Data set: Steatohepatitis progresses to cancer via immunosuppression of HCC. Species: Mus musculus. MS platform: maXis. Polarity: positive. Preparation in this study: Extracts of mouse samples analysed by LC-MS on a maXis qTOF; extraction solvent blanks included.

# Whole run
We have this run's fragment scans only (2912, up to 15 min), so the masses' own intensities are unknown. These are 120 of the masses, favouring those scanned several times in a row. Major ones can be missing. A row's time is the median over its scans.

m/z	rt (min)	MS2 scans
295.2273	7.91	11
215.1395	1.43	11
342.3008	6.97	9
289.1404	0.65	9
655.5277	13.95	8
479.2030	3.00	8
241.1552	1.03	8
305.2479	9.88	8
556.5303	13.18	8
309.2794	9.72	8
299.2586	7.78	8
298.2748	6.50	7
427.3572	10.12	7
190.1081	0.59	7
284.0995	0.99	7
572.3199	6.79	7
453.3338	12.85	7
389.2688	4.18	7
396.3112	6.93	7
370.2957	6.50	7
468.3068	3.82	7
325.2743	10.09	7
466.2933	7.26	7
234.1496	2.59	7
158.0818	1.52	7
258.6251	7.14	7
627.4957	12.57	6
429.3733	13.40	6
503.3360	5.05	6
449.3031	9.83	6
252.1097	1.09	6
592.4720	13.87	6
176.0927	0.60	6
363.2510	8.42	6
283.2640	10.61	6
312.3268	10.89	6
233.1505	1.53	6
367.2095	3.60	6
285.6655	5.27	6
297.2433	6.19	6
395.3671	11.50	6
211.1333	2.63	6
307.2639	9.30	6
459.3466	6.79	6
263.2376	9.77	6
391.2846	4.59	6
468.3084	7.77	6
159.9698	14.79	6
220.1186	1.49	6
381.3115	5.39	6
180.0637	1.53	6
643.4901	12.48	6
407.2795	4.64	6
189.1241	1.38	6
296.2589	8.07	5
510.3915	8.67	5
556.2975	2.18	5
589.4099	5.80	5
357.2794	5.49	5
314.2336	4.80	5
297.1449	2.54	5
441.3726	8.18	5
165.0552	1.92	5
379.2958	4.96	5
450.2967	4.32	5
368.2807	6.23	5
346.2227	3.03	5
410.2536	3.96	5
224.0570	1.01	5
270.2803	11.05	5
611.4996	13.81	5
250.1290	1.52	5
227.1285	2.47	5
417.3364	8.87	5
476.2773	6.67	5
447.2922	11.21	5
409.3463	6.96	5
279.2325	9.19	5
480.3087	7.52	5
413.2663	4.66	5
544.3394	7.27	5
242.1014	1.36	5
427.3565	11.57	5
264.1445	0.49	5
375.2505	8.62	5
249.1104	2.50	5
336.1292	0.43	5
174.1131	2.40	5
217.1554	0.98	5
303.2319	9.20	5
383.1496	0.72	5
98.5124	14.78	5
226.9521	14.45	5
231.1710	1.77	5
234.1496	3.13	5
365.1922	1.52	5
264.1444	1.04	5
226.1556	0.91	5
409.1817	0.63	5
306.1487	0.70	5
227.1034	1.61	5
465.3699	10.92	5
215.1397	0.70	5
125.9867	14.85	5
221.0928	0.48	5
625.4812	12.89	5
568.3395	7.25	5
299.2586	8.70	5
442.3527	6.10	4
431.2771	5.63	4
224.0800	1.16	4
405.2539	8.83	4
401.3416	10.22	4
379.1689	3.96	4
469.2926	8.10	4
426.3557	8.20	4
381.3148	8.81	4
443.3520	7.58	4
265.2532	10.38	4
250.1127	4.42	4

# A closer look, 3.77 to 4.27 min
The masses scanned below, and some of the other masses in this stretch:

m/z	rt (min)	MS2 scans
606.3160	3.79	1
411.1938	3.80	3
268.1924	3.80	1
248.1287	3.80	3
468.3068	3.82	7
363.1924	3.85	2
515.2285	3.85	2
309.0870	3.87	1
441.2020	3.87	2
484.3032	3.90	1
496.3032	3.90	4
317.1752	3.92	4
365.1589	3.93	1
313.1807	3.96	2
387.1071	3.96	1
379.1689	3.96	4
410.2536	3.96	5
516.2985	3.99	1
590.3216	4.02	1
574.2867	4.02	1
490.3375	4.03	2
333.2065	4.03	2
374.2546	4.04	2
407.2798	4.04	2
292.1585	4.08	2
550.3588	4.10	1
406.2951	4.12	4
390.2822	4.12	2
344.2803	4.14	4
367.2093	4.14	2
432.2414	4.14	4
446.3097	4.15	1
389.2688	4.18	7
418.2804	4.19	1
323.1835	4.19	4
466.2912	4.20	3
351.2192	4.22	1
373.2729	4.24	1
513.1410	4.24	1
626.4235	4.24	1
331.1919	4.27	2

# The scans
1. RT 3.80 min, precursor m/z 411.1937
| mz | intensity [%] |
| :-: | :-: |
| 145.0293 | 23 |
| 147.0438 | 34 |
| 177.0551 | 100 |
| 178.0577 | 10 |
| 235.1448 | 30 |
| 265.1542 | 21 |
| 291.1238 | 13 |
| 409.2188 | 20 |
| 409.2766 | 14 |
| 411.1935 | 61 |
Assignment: Best ion formula, uncertain: C23H27N2O5+. Confidence 0.58.
Chance of each structure for C23H26N2O5 [M+H]+:
- COc1cc(C=CC(=O)NCCCCNC(=O)C=Cc2ccc(O)cc2)ccc1O: 37%
- something else: 63%
Peak formulas, by exact mass:
- 145.0293 C9H5O2+
- 147.0438 C9H7O2+
- 177.0551 C10H9O3+
- 235.1448 C13H19N2O2+
- 265.1542 C14H21N2O3+
- 291.1238 C16H19O5+
- 411.1935 C23H27N2O5+ (precursor)

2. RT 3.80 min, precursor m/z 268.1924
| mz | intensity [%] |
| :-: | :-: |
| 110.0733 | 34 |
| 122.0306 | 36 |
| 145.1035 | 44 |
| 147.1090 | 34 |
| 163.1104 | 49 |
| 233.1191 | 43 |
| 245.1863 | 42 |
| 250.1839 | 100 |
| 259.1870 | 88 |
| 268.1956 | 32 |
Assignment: Best ion formula, uncertain: C15H26NO3+. This scan alone may not settle the call. Much of the strong signal is not assigned to this ion.

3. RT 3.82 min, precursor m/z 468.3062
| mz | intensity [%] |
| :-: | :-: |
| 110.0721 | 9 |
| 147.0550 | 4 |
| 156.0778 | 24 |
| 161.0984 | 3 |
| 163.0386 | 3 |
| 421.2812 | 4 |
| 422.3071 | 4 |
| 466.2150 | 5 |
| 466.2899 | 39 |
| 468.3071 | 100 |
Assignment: Best ion formula, uncertain: C24H42N3O6+.

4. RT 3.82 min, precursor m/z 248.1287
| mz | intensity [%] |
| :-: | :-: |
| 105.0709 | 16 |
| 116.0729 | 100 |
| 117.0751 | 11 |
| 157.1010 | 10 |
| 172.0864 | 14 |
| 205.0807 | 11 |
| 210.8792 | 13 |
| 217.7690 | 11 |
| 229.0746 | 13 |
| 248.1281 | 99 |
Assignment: Best ion formula, uncertain: C14H18NO3+. Much of the strong signal is not assigned to this ion.

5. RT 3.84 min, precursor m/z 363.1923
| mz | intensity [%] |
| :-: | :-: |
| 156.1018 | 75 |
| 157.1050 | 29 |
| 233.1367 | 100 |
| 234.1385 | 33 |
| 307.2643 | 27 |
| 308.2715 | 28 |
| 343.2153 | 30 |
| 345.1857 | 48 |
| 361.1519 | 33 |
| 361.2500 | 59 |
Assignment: No confident match or formula.

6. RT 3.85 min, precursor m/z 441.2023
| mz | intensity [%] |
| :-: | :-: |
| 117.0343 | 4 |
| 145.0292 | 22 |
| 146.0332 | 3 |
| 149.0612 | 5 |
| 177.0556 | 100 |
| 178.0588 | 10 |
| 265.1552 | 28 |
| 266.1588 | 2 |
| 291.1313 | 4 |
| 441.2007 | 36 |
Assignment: Neutral formula C24H28N2O6 ([M+H]+); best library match Diferuloyl putrescine, SMILES COc1cc(C=CC(=O)NCCCCNC(=O)C=Cc2ccc(O)c(OC)c2)ccc1O. A positional isomer or stereoisomer could give the same spectrum.
Peak formulas, by exact mass:
- 117.0343 C8H5O+
- 145.0292 C9H5O2+
- 177.0556 C10H9O3+ feruloyl acylium
- 265.1552 C14H21N2O3+ (piece *NCCCCNC(=O)C=Cc1ccc(O)c(OC)c1)
- 441.2007 C24H29N2O6+ (precursor)

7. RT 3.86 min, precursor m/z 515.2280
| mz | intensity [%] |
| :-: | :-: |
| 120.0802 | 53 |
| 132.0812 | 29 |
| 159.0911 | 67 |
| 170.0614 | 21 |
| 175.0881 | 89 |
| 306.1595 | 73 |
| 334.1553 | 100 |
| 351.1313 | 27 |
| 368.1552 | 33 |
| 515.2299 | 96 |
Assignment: [M+H]+ of C29H30N4O5; probably NC(Cc1ccccc1)C(=O)NC(Cc1c[nH]c2ccccc12)C(=O)NC(Cc1ccc(O)cc1)C(=O)O or a near isomer. Confidence 0.73. Likely class: Polypeptides.
Peak formulas, by exact mass:
- 120.0802 C8H10N+
- 132.0812 C9H10N+
- 159.0911 C10H11N2+
- 170.0614 C11H8NO+
- 175.0881 C10H11N2O+
- 306.1595 C19H20N3O+
- 334.1553 C20H20N3O2+
- 368.1552 C24H20N2O2+•
- 515.2299 C29H31N4O5+ (precursor)

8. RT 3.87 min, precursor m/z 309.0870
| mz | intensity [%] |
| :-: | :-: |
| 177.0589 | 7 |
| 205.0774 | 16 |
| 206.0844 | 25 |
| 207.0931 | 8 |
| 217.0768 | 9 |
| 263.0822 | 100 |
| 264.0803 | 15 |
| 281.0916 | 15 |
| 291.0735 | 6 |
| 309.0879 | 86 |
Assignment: Likely Flazin, O=C(O)c1cc2c([nH]c3ccccc32)c(-c2ccc(CO)o2)n1 (C17H12N2O4, [M+H]+). Confidence 0.80.
Chance of each structure for C17H12N2O4 [M+H]+:
- Flazin, O=C(O)c1cc2c([nH]c3ccccc32)c(-c2ccc(CO)o2)n1: 80%
- something else: 20%
Peak formulas, by exact mass:
- 205.0774 C14H9N2+
- 206.0844 C14H10N2+•
- 207.0931 C14H11N2+
- 217.0768 C15H9N2+ (C2H4O4 lost)
- 263.0822 C16H11N2O2+ (CH2O2 lost)
- 281.0916 C16H13N2O3+ (CO lost)
- 309.0879 C17H13N2O4+ (precursor)

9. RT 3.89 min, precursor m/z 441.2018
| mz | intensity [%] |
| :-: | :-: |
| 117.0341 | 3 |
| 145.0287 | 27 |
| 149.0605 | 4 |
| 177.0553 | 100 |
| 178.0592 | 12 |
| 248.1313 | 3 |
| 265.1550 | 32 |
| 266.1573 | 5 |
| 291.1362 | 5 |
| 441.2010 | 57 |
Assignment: C24H28N2O6, seen as [M+H]+. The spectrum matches Diferuloyl putrescine, COc1cc(C=CC(=O)NCCCCNC(=O)C=Cc2ccc(O)c(OC)c2)ccc1O (MSI level 2).
Peak formulas, by exact mass:
- 117.0341 C8H5O+
- 145.0287 C9H5O2+
- 149.0605 C9H9O2+ (piece *C=Cc1ccc(O)c(OC)c1)
- 177.0553 C10H9O3+ feruloyl acylium
- 265.1550 C14H21N2O3+ (piece *NCCCCNC(=O)C=Cc1ccc(O)c(OC)c1)
- 441.2010 C24H29N2O6+ (precursor)

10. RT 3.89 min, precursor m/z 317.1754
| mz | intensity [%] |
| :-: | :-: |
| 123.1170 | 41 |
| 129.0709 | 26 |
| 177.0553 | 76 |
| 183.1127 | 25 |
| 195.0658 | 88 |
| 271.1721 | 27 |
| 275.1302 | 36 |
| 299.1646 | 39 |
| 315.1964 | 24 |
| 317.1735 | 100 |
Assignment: C19H25O4+ fits the precursor's mass; [M+H]+ of C19H24O4. Structure not assigned.
Peak formulas, by exact mass:
- 123.1170 C9H15+
- 129.0709 C10H9+
- 177.0553 C10H9O3+
- 195.0658 C10H11O4+
- 275.1302 C16H19O4+ (C3H6 lost)
- 299.1646 C19H23O3+ (H2O lost)
- 317.1735 C19H25O4+ (precursor)

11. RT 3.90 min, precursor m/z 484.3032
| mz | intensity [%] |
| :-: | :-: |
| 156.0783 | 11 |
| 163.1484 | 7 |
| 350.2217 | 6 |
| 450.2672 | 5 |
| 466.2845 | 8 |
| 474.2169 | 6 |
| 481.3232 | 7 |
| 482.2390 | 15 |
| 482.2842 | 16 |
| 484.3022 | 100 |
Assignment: Low-mass fragments fit 163.1484 C12H19+.

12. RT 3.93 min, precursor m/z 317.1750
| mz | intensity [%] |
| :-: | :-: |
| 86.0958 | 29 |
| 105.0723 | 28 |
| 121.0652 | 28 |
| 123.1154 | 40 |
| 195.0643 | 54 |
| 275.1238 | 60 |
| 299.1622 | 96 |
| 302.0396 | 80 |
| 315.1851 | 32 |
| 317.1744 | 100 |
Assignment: Low-mass fragments fit 86.0958 C5H12N+.

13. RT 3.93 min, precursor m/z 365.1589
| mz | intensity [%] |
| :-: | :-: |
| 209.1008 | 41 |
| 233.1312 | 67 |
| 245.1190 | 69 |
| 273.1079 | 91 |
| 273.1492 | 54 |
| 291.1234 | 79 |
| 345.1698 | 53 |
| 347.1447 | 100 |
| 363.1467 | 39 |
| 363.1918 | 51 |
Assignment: Best ion formula, uncertain: C19H25O7+.

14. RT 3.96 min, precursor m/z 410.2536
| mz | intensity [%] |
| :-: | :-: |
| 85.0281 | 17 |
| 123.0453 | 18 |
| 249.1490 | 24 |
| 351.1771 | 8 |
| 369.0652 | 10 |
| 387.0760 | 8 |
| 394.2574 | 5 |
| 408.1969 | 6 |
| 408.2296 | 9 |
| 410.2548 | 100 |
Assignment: Level 3: CAR 15:4;O2 | C22H35NO6 | [M+H]+. Only the carbons, unsaturation and extra oxygens of the chain are known.
Peak formulas, by exact mass:
- 85.0281 C4H5O2+
- 123.0453 C7H7O2+
- 249.1490 C15H21O3+
- 410.2548 C22H36NO6+ (precursor)

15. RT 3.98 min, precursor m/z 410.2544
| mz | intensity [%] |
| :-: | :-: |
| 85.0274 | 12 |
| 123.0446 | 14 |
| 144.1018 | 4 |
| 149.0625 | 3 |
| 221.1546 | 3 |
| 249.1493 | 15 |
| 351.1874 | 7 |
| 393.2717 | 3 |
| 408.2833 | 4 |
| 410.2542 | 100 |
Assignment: Fragments are those of a acylcarnitine. Mass fits CAR 15:4;O2, C22H35NO6, as [M+H]+. Only the carbons, unsaturation and extra oxygens of the chain are known.
Peak formulas, by exact mass:
- 85.0274 C4H5O2+
- 123.0446 C7H7O2+
- 144.1018 C7H14NO2+
- 221.1546 C14H21O2+
- 249.1493 C15H21O3+
- 410.2542 C22H36NO6+ (precursor)

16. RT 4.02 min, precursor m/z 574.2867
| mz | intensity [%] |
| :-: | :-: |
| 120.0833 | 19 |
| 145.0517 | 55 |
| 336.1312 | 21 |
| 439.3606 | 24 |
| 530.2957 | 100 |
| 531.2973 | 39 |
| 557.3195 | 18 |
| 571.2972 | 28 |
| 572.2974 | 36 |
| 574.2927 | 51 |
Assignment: Mass differences fit CO2 to 530.2957.

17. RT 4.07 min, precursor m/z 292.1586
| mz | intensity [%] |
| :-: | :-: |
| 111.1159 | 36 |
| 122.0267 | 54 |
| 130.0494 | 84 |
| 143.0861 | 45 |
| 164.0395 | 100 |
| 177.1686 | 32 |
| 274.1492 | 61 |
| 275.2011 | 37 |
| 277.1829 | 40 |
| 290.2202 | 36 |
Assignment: Mass differences fit H2O to 274.1492. Low-mass fragments fit 143.0861 C11H11+, 111.1159 C8H15+.

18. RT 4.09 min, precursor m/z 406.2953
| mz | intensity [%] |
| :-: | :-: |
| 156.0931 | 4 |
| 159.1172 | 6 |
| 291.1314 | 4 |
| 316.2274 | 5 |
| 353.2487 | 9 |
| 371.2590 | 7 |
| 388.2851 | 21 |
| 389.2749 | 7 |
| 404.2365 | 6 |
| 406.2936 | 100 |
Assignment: Composition C24H40NO4+; not identified further. Confidence 1.00.
Chance of each structure:
- 3,12-Diketocholanic acid, CC(CCC(=O)O)C1CCC2C3CCC4CC(=O)CCC4(C)C3CC(=O)C12C as [M+NH4]+: 7%
- CC(CCC(=O)O)C1CCC2C3C(O)CC4CC(N)CCC4(C)C3CC(=O)C12C as [M+H]+: 4%
- 7alpha-hydroxy-3-oxochol-4-en-24-oate, CC(CCC(=O)O)C1CCC2C3C(O)CC4=CC(=O)CCC4(C)C3CCC12C as [M+NH4]+: 4%
- something else: 85%
Peak formulas, by exact mass:
- 156.0931 C12H12+•
- 159.1172 C12H15+
- 316.2274 C20H30NO2+ (C4H10O2 lost)
- 353.2487 C24H33O2+ (2 H2O + NH3 lost)
- 371.2590 C24H35O3+ (H2O + NH3 lost)
- 388.2851 C24H38NO3+ (H2O lost)
- 406.2936 C24H40NO4+ (precursor)

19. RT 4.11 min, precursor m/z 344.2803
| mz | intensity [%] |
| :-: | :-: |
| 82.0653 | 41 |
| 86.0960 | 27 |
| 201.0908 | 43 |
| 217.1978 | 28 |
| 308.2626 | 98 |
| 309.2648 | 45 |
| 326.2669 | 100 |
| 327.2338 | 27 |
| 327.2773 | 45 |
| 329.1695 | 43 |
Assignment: Composition C19H38NO4+; not identified further.

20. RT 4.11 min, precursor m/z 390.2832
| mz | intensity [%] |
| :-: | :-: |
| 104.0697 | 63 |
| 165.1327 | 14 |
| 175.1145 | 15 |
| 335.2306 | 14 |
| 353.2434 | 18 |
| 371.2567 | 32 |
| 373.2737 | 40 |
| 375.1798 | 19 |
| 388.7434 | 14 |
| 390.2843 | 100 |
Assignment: Low-mass fragments fit 104.0697 C4H10NO2+.

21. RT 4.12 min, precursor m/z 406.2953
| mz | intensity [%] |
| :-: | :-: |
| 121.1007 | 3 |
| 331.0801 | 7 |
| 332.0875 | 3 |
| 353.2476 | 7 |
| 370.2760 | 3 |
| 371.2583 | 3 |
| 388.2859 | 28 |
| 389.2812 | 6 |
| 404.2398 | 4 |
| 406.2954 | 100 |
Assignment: Composition C24H40NO4+; not identified further. Confidence 0.97.
Chance of each structure for C24H39NO4 [M+H]+:
- CC(CCC(=O)O)C1CCC2C3NC(=O)CC4CC(O)CCC4(C)C3CCC12C: 10%
- CC(CCC(=O)O)C1CCC2C3C(O)CC4CC(N)CCC4(C)C3CC(=O)C12C: 8%
- CC(CCC(=O)O)C1CCC2C3CCC4CC(O)CCC4(C)C3CC(=O)NC12C: 7%
- CC(CCC(=O)O)C1(N)CCC2C3C(=O)CC4CC(O)CCC4(C)C3CCC21C: 7%
- CC(CCC(=O)O)C1CCC2C3C(=NO)CC4CC(O)CCC4(C)C3CCC12C: 5%
- something else: 63%
Peak formulas, by exact mass:
- 121.1007 C9H13+
- 353.2476 C24H33O2+ (2 H2O + NH3 lost)
- 370.2760 C24H36NO2+ (2 H2O lost)
- 371.2583 C24H35O3+ (H2O + NH3 lost)
- 388.2859 C24H38NO3+ (H2O lost)
- 406.2954 C24H40NO4+ (precursor)

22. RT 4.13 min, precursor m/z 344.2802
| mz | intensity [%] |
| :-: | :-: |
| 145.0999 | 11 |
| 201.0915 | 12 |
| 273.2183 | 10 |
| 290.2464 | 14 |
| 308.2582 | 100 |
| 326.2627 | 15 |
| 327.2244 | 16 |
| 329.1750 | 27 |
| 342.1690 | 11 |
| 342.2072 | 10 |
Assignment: Composition C19H38NO4+; not identified further. Confidence 0.92.
Peak formulas, by exact mass:
- 290.2464 C19H32NO+ (3 H2O lost)
- 308.2582 C19H34NO2+ (2 H2O lost)

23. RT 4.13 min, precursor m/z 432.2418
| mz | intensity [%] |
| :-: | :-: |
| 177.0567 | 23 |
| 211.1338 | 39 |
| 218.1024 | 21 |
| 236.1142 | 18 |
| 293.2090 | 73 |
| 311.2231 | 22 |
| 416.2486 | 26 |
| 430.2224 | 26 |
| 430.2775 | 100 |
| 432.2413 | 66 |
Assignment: Unknown.

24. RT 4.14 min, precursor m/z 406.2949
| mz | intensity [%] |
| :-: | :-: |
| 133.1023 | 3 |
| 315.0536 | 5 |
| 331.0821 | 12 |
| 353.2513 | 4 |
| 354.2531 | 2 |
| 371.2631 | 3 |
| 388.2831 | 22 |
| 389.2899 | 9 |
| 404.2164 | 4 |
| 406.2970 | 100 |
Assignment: Best ion formula, uncertain: C24H40NO4+.

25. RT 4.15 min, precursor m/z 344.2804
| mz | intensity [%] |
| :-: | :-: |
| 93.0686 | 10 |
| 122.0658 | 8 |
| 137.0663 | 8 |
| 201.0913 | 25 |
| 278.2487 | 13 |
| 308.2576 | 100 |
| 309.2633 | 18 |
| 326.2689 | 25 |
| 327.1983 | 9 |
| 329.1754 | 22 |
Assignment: Composition C19H38NO4+; not identified further. Confidence 0.95.
Peak formulas, by exact mass:
- 278.2487 C18H32NO+
- 308.2576 C19H34NO2+ (2 H2O lost)
- 326.2689 C19H36NO3+ (H2O lost)

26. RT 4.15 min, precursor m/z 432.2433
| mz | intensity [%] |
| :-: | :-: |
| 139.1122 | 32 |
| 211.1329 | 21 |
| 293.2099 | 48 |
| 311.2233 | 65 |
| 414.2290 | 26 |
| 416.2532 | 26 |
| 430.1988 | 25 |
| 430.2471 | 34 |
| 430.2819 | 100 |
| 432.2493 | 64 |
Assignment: No annotation.

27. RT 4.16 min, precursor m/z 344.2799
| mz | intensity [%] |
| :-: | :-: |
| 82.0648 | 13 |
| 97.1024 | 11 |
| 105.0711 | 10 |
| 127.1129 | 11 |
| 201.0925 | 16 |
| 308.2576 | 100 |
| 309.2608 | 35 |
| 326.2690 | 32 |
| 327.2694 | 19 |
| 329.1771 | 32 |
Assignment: Composition C19H38NO4+; not identified further. Confidence 0.98.
Peak formulas, by exact mass:
- 82.0648 C5H8N+
- 97.1024 C7H13+
- 105.0711 C8H9+
- 127.1129 C8H15O+
- 308.2576 C19H34NO2+ (2 H2O lost)
- 326.2690 C19H36NO3+ (H2O lost)

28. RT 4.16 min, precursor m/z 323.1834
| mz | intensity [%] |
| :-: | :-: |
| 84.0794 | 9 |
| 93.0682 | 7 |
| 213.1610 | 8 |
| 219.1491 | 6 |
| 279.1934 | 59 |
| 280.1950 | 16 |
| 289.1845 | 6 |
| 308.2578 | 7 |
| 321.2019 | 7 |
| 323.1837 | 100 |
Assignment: Mass differences fit CO2 to 279.1934.

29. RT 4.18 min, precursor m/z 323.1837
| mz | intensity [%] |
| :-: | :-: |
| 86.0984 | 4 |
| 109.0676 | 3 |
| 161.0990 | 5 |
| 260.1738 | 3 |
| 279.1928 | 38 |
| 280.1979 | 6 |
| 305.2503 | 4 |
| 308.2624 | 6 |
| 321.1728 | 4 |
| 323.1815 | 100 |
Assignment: Mass differences fit CO2 to 279.1928.

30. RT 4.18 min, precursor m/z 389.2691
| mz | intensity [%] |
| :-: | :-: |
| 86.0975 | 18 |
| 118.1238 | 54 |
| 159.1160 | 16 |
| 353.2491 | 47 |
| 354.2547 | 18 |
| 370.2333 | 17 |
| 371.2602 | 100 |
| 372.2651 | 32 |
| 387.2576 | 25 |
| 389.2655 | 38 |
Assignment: Mass differences fit H2O to 371.2602, 2 H2O to 353.2491. Low-mass fragments fit 118.1238 C6H16NO+, 86.0975 C5H12N+.

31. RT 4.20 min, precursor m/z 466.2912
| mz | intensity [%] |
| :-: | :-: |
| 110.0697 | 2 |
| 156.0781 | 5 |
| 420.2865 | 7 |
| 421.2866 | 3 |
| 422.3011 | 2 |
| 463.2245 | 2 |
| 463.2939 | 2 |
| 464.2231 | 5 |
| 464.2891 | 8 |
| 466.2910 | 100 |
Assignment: Mass differences fit CO2 to 422.3011, CH2O2 to 420.2865.

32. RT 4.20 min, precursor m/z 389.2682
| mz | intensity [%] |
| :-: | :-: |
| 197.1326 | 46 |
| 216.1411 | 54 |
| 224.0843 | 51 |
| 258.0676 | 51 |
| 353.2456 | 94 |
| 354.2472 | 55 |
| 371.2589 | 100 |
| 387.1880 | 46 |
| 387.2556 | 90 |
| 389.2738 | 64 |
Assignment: Mass differences fit H2O to 371.2589, 2 H2O to 353.2456.

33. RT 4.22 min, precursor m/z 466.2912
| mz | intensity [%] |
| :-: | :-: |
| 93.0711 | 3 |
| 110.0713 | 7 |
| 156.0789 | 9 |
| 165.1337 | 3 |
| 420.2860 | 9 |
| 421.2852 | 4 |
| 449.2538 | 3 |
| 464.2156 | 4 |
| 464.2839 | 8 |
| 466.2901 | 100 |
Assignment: Mass differences fit CH2O2 to 420.2860. Low-mass fragments fit 93.0711 C7H9+.

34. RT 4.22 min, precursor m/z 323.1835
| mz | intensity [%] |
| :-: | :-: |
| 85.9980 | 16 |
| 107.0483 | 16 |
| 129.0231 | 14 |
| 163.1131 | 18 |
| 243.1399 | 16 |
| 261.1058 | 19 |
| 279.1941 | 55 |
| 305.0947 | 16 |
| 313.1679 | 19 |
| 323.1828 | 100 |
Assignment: Mass differences fit CO2 to 279.1941.

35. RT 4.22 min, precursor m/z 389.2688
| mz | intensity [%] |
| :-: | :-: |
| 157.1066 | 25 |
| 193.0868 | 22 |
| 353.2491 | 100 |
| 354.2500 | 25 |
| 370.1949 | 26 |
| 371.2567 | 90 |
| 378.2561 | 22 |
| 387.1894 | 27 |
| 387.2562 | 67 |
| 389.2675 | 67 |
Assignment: Mass differences fit H2O to 371.2567, 2 H2O to 353.2491.

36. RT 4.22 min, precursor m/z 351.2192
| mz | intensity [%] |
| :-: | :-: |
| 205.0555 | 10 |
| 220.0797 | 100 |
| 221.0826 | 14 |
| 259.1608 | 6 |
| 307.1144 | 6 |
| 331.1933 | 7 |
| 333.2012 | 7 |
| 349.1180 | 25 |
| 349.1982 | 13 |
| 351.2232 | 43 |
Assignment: Best ion formula, uncertain: C20H31O5+. This scan alone may not settle the call. Much of the strong signal is not assigned to this ion.

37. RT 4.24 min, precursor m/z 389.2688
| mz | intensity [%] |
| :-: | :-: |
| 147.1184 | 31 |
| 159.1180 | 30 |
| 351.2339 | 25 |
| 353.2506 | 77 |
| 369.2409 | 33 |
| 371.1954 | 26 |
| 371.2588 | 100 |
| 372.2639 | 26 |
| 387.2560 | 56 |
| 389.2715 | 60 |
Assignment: Composition C24H37O4+; not identified further.

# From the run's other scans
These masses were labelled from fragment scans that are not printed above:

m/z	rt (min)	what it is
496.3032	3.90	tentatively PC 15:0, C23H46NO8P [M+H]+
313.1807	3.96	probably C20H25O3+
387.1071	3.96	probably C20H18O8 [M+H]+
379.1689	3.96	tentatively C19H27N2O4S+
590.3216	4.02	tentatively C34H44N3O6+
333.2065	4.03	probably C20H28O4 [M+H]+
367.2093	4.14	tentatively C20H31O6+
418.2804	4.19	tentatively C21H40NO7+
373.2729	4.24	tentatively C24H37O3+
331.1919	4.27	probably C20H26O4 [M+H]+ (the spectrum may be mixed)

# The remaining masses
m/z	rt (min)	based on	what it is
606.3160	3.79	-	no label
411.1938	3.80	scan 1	tentatively C23H27N2O5+
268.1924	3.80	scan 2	tentatively C15H26NO3+ (the spectrum may be mixed)
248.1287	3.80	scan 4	tentatively C14H18NO3+ (the spectrum may be mixed)
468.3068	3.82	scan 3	tentatively C24H42N3O6+
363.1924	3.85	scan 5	no label
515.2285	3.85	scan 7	likely NC(Cc1ccccc1)C(=O)NC(Cc1c[nH]c2ccccc12)C(=O)NC(Cc1ccc(O)cc1)C(=O)O or an isomer, C29H30N4O5 [M+H]+
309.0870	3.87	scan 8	likely Flazin, C17H12N2O4 [M+H]+
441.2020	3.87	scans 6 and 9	putatively Diferuloyl putrescine, C24H28N2O6 [M+H]+
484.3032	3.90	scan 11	no label
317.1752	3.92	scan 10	probably C19H24O4 [M+H]+
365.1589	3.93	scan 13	tentatively C19H25O7+
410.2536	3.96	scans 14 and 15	CAR 15:4;O2, C22H35NO6 [M+H]+
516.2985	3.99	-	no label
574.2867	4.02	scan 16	no label
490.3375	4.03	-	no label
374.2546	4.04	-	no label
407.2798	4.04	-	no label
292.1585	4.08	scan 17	no label
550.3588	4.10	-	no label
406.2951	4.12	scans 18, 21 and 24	C24H40NO4+
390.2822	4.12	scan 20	no label
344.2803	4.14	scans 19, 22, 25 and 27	probably C19H38NO4+
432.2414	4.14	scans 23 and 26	no label
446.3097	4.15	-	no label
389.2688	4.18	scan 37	probably C24H37O4+
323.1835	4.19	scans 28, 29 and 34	no label
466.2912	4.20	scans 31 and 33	no label
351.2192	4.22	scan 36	tentatively C20H31O5+ (the spectrum may be mixed)
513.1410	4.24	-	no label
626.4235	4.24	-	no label